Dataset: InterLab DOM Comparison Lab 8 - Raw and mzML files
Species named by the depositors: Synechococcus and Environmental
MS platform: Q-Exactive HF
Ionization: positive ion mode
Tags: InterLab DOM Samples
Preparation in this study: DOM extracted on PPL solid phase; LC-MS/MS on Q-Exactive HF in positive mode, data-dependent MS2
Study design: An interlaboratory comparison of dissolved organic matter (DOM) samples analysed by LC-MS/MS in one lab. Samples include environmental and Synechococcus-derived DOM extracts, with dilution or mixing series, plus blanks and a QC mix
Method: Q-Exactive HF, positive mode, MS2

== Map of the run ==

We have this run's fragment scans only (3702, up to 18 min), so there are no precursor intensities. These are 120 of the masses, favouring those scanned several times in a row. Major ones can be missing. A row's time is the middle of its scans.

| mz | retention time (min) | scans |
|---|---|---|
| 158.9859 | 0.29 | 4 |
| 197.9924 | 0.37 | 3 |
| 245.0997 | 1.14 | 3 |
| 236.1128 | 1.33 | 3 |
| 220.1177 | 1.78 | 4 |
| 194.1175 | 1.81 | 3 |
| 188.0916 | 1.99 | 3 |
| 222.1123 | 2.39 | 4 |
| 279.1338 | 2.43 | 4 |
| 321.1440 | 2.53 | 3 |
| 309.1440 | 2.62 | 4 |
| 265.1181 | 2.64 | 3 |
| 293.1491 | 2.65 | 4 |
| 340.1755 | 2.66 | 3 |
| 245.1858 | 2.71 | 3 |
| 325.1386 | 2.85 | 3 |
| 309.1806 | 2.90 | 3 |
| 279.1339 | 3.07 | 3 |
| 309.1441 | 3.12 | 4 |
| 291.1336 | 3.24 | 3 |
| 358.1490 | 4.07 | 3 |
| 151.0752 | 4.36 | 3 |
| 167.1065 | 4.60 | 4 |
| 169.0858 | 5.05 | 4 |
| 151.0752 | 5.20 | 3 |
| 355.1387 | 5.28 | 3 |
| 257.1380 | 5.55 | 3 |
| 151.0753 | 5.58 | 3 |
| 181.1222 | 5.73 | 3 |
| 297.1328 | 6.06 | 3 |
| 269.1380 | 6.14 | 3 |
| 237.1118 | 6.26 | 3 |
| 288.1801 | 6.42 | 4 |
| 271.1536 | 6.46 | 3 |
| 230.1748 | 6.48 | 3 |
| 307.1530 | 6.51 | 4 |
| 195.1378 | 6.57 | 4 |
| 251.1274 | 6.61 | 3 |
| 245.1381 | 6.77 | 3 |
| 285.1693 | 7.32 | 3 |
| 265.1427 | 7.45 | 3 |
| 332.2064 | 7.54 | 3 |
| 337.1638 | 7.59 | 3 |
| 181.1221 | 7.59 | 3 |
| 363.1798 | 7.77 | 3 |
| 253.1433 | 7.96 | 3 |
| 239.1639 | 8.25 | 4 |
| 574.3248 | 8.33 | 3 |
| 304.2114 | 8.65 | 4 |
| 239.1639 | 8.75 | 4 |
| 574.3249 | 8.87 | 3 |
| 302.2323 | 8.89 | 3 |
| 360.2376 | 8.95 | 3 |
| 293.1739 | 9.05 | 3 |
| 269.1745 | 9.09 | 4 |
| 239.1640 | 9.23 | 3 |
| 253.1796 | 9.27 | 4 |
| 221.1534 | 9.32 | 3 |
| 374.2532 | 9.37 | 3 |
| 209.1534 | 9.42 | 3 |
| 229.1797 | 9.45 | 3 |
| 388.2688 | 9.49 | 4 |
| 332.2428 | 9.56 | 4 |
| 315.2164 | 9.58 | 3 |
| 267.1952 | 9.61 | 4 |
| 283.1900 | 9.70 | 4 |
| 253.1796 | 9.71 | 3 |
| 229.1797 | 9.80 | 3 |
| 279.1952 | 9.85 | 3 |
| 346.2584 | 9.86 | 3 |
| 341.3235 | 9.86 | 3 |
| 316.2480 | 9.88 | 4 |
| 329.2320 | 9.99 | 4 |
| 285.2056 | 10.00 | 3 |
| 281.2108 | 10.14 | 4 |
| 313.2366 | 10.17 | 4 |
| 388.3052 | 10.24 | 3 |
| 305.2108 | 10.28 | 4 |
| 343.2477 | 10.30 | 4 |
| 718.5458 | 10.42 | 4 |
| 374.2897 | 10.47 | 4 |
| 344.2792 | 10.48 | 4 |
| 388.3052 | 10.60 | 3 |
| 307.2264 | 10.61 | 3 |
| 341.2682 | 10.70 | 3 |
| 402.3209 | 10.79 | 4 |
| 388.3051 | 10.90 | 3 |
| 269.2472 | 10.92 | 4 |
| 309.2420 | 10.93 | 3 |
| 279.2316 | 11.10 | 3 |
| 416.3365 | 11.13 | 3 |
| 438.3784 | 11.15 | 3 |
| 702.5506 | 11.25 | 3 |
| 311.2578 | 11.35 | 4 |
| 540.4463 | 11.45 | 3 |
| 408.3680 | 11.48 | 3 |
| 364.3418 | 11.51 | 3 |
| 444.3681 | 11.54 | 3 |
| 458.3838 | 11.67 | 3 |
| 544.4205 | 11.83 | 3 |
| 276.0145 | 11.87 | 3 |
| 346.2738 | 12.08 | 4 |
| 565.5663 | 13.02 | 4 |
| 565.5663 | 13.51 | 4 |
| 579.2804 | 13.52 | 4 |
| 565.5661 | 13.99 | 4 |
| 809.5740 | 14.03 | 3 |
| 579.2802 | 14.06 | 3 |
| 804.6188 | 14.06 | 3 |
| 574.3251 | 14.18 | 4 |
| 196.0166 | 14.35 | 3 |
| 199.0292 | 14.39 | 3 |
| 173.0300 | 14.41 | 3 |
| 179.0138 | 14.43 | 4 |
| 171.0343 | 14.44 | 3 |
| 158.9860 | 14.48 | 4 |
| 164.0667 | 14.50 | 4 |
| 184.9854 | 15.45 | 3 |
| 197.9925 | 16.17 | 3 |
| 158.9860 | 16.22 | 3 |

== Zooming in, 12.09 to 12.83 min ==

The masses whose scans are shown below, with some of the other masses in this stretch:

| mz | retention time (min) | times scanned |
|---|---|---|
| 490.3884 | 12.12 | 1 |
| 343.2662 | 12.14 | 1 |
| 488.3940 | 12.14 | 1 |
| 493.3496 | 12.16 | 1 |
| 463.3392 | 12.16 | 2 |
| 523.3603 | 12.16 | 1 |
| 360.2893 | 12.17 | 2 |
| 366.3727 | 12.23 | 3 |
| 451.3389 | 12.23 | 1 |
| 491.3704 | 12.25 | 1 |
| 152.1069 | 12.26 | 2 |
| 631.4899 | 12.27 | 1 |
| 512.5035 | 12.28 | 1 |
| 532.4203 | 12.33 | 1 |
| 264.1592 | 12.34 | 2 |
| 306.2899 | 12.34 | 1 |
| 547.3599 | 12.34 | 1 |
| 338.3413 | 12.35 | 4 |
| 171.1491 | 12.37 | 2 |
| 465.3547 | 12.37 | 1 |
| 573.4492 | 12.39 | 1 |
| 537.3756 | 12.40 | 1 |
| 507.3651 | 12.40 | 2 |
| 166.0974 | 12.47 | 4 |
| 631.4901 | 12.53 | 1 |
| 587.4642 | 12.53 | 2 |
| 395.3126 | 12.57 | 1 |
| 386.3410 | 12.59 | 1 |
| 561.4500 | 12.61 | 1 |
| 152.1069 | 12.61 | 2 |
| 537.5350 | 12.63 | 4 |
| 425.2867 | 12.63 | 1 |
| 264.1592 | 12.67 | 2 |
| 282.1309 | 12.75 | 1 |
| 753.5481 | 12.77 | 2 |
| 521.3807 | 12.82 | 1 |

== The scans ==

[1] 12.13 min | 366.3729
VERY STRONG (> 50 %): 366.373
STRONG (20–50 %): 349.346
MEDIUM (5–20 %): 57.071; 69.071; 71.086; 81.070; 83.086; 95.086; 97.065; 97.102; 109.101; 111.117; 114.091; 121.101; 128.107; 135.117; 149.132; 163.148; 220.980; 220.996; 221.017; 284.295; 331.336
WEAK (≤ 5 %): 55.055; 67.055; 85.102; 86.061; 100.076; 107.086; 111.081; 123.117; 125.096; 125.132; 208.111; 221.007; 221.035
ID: Precursor loses NH3 to 349.346, H2O + NH3 to 331.336. Assigned ions: 349.346 C24H45O+, 284.295 C18H38NO+, 97.102 C7H13+, 83.086 C6H11+, 71.086 C5H11+, 69.071 C5H9+. Likely formula C24H47NO ([M+H]+, ion C24H48NO+). (p = 0.92) Likely class: Fatty Acyls.

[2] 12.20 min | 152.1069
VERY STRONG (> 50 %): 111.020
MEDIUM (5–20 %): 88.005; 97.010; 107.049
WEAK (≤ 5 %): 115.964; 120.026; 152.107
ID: Precursor loses C2H7N to 107.049. Best ion formula, uncertain: C9H14NO+. Some main peaks are unassigned, so the spectrum may be mixed.

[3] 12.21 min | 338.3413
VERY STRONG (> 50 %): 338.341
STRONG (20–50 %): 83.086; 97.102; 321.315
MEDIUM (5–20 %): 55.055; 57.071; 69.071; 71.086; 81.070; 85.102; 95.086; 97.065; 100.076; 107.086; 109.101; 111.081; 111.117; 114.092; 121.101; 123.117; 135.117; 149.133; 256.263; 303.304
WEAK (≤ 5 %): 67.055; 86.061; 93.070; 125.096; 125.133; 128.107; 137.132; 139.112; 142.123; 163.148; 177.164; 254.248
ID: Precursor loses NH3 to 321.315, H2O + NH3 to 303.304. Likely formula C22H43NO ([M+H]+, ion C22H44NO+). (p = 0.95) Likely class: Fatty Acyls.

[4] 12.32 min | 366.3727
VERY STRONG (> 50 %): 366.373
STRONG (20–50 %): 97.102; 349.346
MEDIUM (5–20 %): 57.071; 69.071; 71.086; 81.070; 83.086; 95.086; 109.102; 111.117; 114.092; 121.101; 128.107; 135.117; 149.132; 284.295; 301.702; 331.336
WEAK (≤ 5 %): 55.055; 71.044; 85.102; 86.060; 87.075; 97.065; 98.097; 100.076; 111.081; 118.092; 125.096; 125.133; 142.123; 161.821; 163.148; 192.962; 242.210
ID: Precursor loses NH3 to 349.346, H2O + NH3 to 331.336. Assigned ions: 284.295 C18H38NO+, 97.102 C7H13+, 83.086 C6H11+, 69.071 C5H9+. Composition C24H48NO+; not identified further. (p = 1.00) Likely class: Fatty Acyls.

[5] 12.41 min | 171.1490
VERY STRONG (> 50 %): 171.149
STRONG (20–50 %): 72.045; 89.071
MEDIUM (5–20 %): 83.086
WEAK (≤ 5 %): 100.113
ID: Assigned product ions: 100.113 C6H14N+, 89.071 C3H9N2O+, 83.086 C6H11+, 72.045 C3H6NO+. Likely formula C9H18N2O ([M+H]+, ion C9H19N2O+). (p = 0.90).
Candidates for C9H18N2O [M+H]+, with the chance of each:
- 3-Cyclohexyl-1,1-dimethylurea, CN(C)C(=O)NC1CCCCC1, p=0.28
- something else, p=0.72

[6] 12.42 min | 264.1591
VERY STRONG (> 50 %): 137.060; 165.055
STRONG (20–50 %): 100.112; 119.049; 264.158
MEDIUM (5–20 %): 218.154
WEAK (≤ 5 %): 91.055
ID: Fragments: 165.055 C9H9O3+, 137.060 C8H9O2+, 100.112 C6H14N+. Likely formula C15H21NO3 ([M+H]+, ion C15H22NO3+). (p = 0.99). Likely class: Carboxylic acids and derivatives.
Candidates for C15H21NO3 [M+H]+, with the chance of each:
- 2-(cyclohexylamino)-2-(4-hydroxyphenyl)propanoic acid, CC(NC1CCCCC1)(C(=O)O)c1ccc(O)cc1, p=0.21
- something else, p=0.79

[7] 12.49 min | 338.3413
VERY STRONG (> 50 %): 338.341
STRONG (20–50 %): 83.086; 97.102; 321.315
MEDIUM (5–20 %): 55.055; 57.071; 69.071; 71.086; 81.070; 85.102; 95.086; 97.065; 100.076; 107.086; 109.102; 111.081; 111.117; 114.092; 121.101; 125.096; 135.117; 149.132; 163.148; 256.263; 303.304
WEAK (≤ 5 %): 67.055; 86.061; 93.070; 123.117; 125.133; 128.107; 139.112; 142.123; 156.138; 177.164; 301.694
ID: Precursor loses NH3 to 321.315, H2O + NH3 to 303.304. Fragments: 321.315 C22H41O+, 303.304 C22H39+, 97.102 C7H13+, 95.086 C7H11+, 83.086 C6H11+, 69.071 C5H9+. Likely formula C22H43NO ([M+H]+, ion C22H44NO+). (p = 0.95) Likely class: Fatty Acyls.

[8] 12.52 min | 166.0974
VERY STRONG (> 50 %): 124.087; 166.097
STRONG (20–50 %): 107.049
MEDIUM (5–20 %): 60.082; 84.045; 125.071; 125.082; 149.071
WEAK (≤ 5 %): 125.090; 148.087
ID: Assigned product ions: 149.071 C8H9N2O+, 125.071 C6H9N2O+, 124.087 C6H10N3+, 107.049 C7H7O+, 84.045 C4H6NO+. Likely formula C8H11N3O ([M+H]+, ion C8H12N3O+). (p = 0.87).
Candidates for C8H11N3O [M+H]+, with the chance of each:
- N-(2,5-dimethylpyrimidin-4-yl)acetamide, CC(=O)Nc1nc(C)ncc1C (in silico), p=0.09
- CC(=O)Nc1cnc(C)nc1C (in silico), p=0.04
- CC(=O)Nc1nc(C)cnc1C (in silico), p=0.04
- something else, p=0.83

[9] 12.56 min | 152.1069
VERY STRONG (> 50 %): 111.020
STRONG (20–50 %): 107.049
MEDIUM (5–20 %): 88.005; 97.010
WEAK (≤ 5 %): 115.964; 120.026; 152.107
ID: Precursor loses C2H7N to 107.049. Best ion formula, uncertain: C9H14NO+. Some main peaks are unassigned, so the spectrum may be mixed.

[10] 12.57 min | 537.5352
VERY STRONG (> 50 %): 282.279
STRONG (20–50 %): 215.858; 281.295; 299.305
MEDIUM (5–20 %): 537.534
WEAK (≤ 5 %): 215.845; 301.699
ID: Assigned product ions: 299.305 C18H39N2O+, 282.279 C18H36NO+, 281.295 C18H37N2+. Likely N-[2-(hexadecanoylamino)ethyl]hexadecanamide, CCCCCCCCCCCCCCCC(=O)NCCNC(=O)CCCCCCCCCCCCCCC or a close isomer (C34H68N2O2, [M+H]+). (p = 0.71) Likely class: Fatty Acyls.

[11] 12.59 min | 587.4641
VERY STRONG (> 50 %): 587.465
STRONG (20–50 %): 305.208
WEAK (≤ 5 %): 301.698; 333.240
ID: Best ion formula, uncertain: C35H64NaO5+.

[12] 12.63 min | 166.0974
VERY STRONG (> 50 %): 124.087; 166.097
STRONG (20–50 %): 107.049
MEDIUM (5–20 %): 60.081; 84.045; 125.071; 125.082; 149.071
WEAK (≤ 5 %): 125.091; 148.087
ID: Assigned ions: 125.071 C6H9N2O+, 124.087 C6H10N3+, 107.049 C7H7O+. Likely formula C8H11N3O ([M+H]+, ion C8H12N3O+). (p = 0.87).
Candidates for C8H11N3O [M+H]+, with the chance of each:
- N-(2,5-dimethylpyrimidin-4-yl)acetamide, CC(=O)Nc1nc(C)ncc1C (in silico), p=0.09
- CC(=O)Nc1cnc(C)nc1C (in silico), p=0.04
- CC(=O)Nc1nc(C)cnc1C (in silico), p=0.04
- something else, p=0.83

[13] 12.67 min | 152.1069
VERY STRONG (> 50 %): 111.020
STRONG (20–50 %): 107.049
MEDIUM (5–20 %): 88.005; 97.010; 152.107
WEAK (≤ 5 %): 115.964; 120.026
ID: Precursor loses C2H7N to 107.049. Best ion formula, uncertain: C9H14NO+. Some main peaks are unassigned, so the spectrum may be mixed.

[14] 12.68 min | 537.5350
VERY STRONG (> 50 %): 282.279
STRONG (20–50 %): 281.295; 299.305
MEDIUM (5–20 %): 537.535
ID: Fragments: 299.305 C18H39N2O+, 282.279 C18H36NO+, 281.295 C18H37N2+. Likely N-[2-(hexadecanoylamino)ethyl]hexadecanamide, CCCCCCCCCCCCCCCC(=O)NCCNC(=O)CCCCCCCCCCCCCCC or a close isomer (C34H68N2O2, [M+H]+). (p = 0.73) Likely class: Fatty Acyls.

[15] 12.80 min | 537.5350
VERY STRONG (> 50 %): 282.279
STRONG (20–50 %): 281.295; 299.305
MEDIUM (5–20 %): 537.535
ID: Peaks explained: 282.279 C18H36NO+, 281.295 C18H37N2+. Likely N-[2-(hexadecanoylamino)ethyl]hexadecanamide, CCCCCCCCCCCCCCCC(=O)NCCNC(=O)CCCCCCCCCCCCCCC or a close isomer (C34H68N2O2, [M+H]+). (p = 0.73) Likely class: Fatty Acyls.

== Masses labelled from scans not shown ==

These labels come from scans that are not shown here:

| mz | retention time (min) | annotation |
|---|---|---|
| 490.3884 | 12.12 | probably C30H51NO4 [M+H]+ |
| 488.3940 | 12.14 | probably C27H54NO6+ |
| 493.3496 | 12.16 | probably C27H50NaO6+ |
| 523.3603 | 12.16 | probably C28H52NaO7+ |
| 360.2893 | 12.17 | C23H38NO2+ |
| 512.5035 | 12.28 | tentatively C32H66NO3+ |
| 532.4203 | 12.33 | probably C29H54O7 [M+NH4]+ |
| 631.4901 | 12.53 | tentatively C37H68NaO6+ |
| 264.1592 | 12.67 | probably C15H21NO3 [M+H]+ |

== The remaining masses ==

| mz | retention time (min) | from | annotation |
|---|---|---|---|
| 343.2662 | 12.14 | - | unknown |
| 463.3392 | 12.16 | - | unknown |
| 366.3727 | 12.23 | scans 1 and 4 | probably C24H47NO [M+H]+ |
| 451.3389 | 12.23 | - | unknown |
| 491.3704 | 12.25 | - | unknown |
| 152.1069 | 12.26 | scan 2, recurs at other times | tentatively C9H14NO+ (the spectrum may be mixed) (perhaps background, or a peak's tail) |
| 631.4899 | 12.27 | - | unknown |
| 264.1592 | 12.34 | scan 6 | probably C15H21NO3 [M+H]+ |
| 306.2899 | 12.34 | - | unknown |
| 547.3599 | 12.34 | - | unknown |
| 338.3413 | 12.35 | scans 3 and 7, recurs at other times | probably C22H43NO [M+H]+ (perhaps background, or a peak's tail) |
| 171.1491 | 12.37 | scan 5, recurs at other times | probably C9H18N2O [M+H]+ (perhaps background, or a peak's tail) |
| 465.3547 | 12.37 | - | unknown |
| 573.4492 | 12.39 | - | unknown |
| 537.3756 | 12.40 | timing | probably [M+Na]+ of the molecule that gives 532.4203 (C29H54O7) |
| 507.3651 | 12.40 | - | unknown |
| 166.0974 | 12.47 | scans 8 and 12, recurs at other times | probably C8H11N3O [M+H]+ (perhaps background, or a peak's tail) |
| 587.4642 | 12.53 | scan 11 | tentatively C35H64NaO5+ |
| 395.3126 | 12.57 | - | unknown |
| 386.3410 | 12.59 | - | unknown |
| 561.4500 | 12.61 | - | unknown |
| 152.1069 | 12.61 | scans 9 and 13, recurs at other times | tentatively C9H14NO+ (the spectrum may be mixed) (perhaps background, or a peak's tail) |
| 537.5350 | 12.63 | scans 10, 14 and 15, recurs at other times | likely N-[2-(hexadecanoylamino)ethyl]hexadecanamide or an isomer, C34H68N2O2 [M+H]+, usually a lab contaminant (perhaps background, or a peak's tail) |
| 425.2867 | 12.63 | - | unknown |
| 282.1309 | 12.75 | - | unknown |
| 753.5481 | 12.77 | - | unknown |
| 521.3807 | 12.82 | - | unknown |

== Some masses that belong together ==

- At 12.33 min, 2 masses probably come from one molecule, C29H54O7: 532.4203 [M+NH4]+ and 537.3756 [M+Na]+.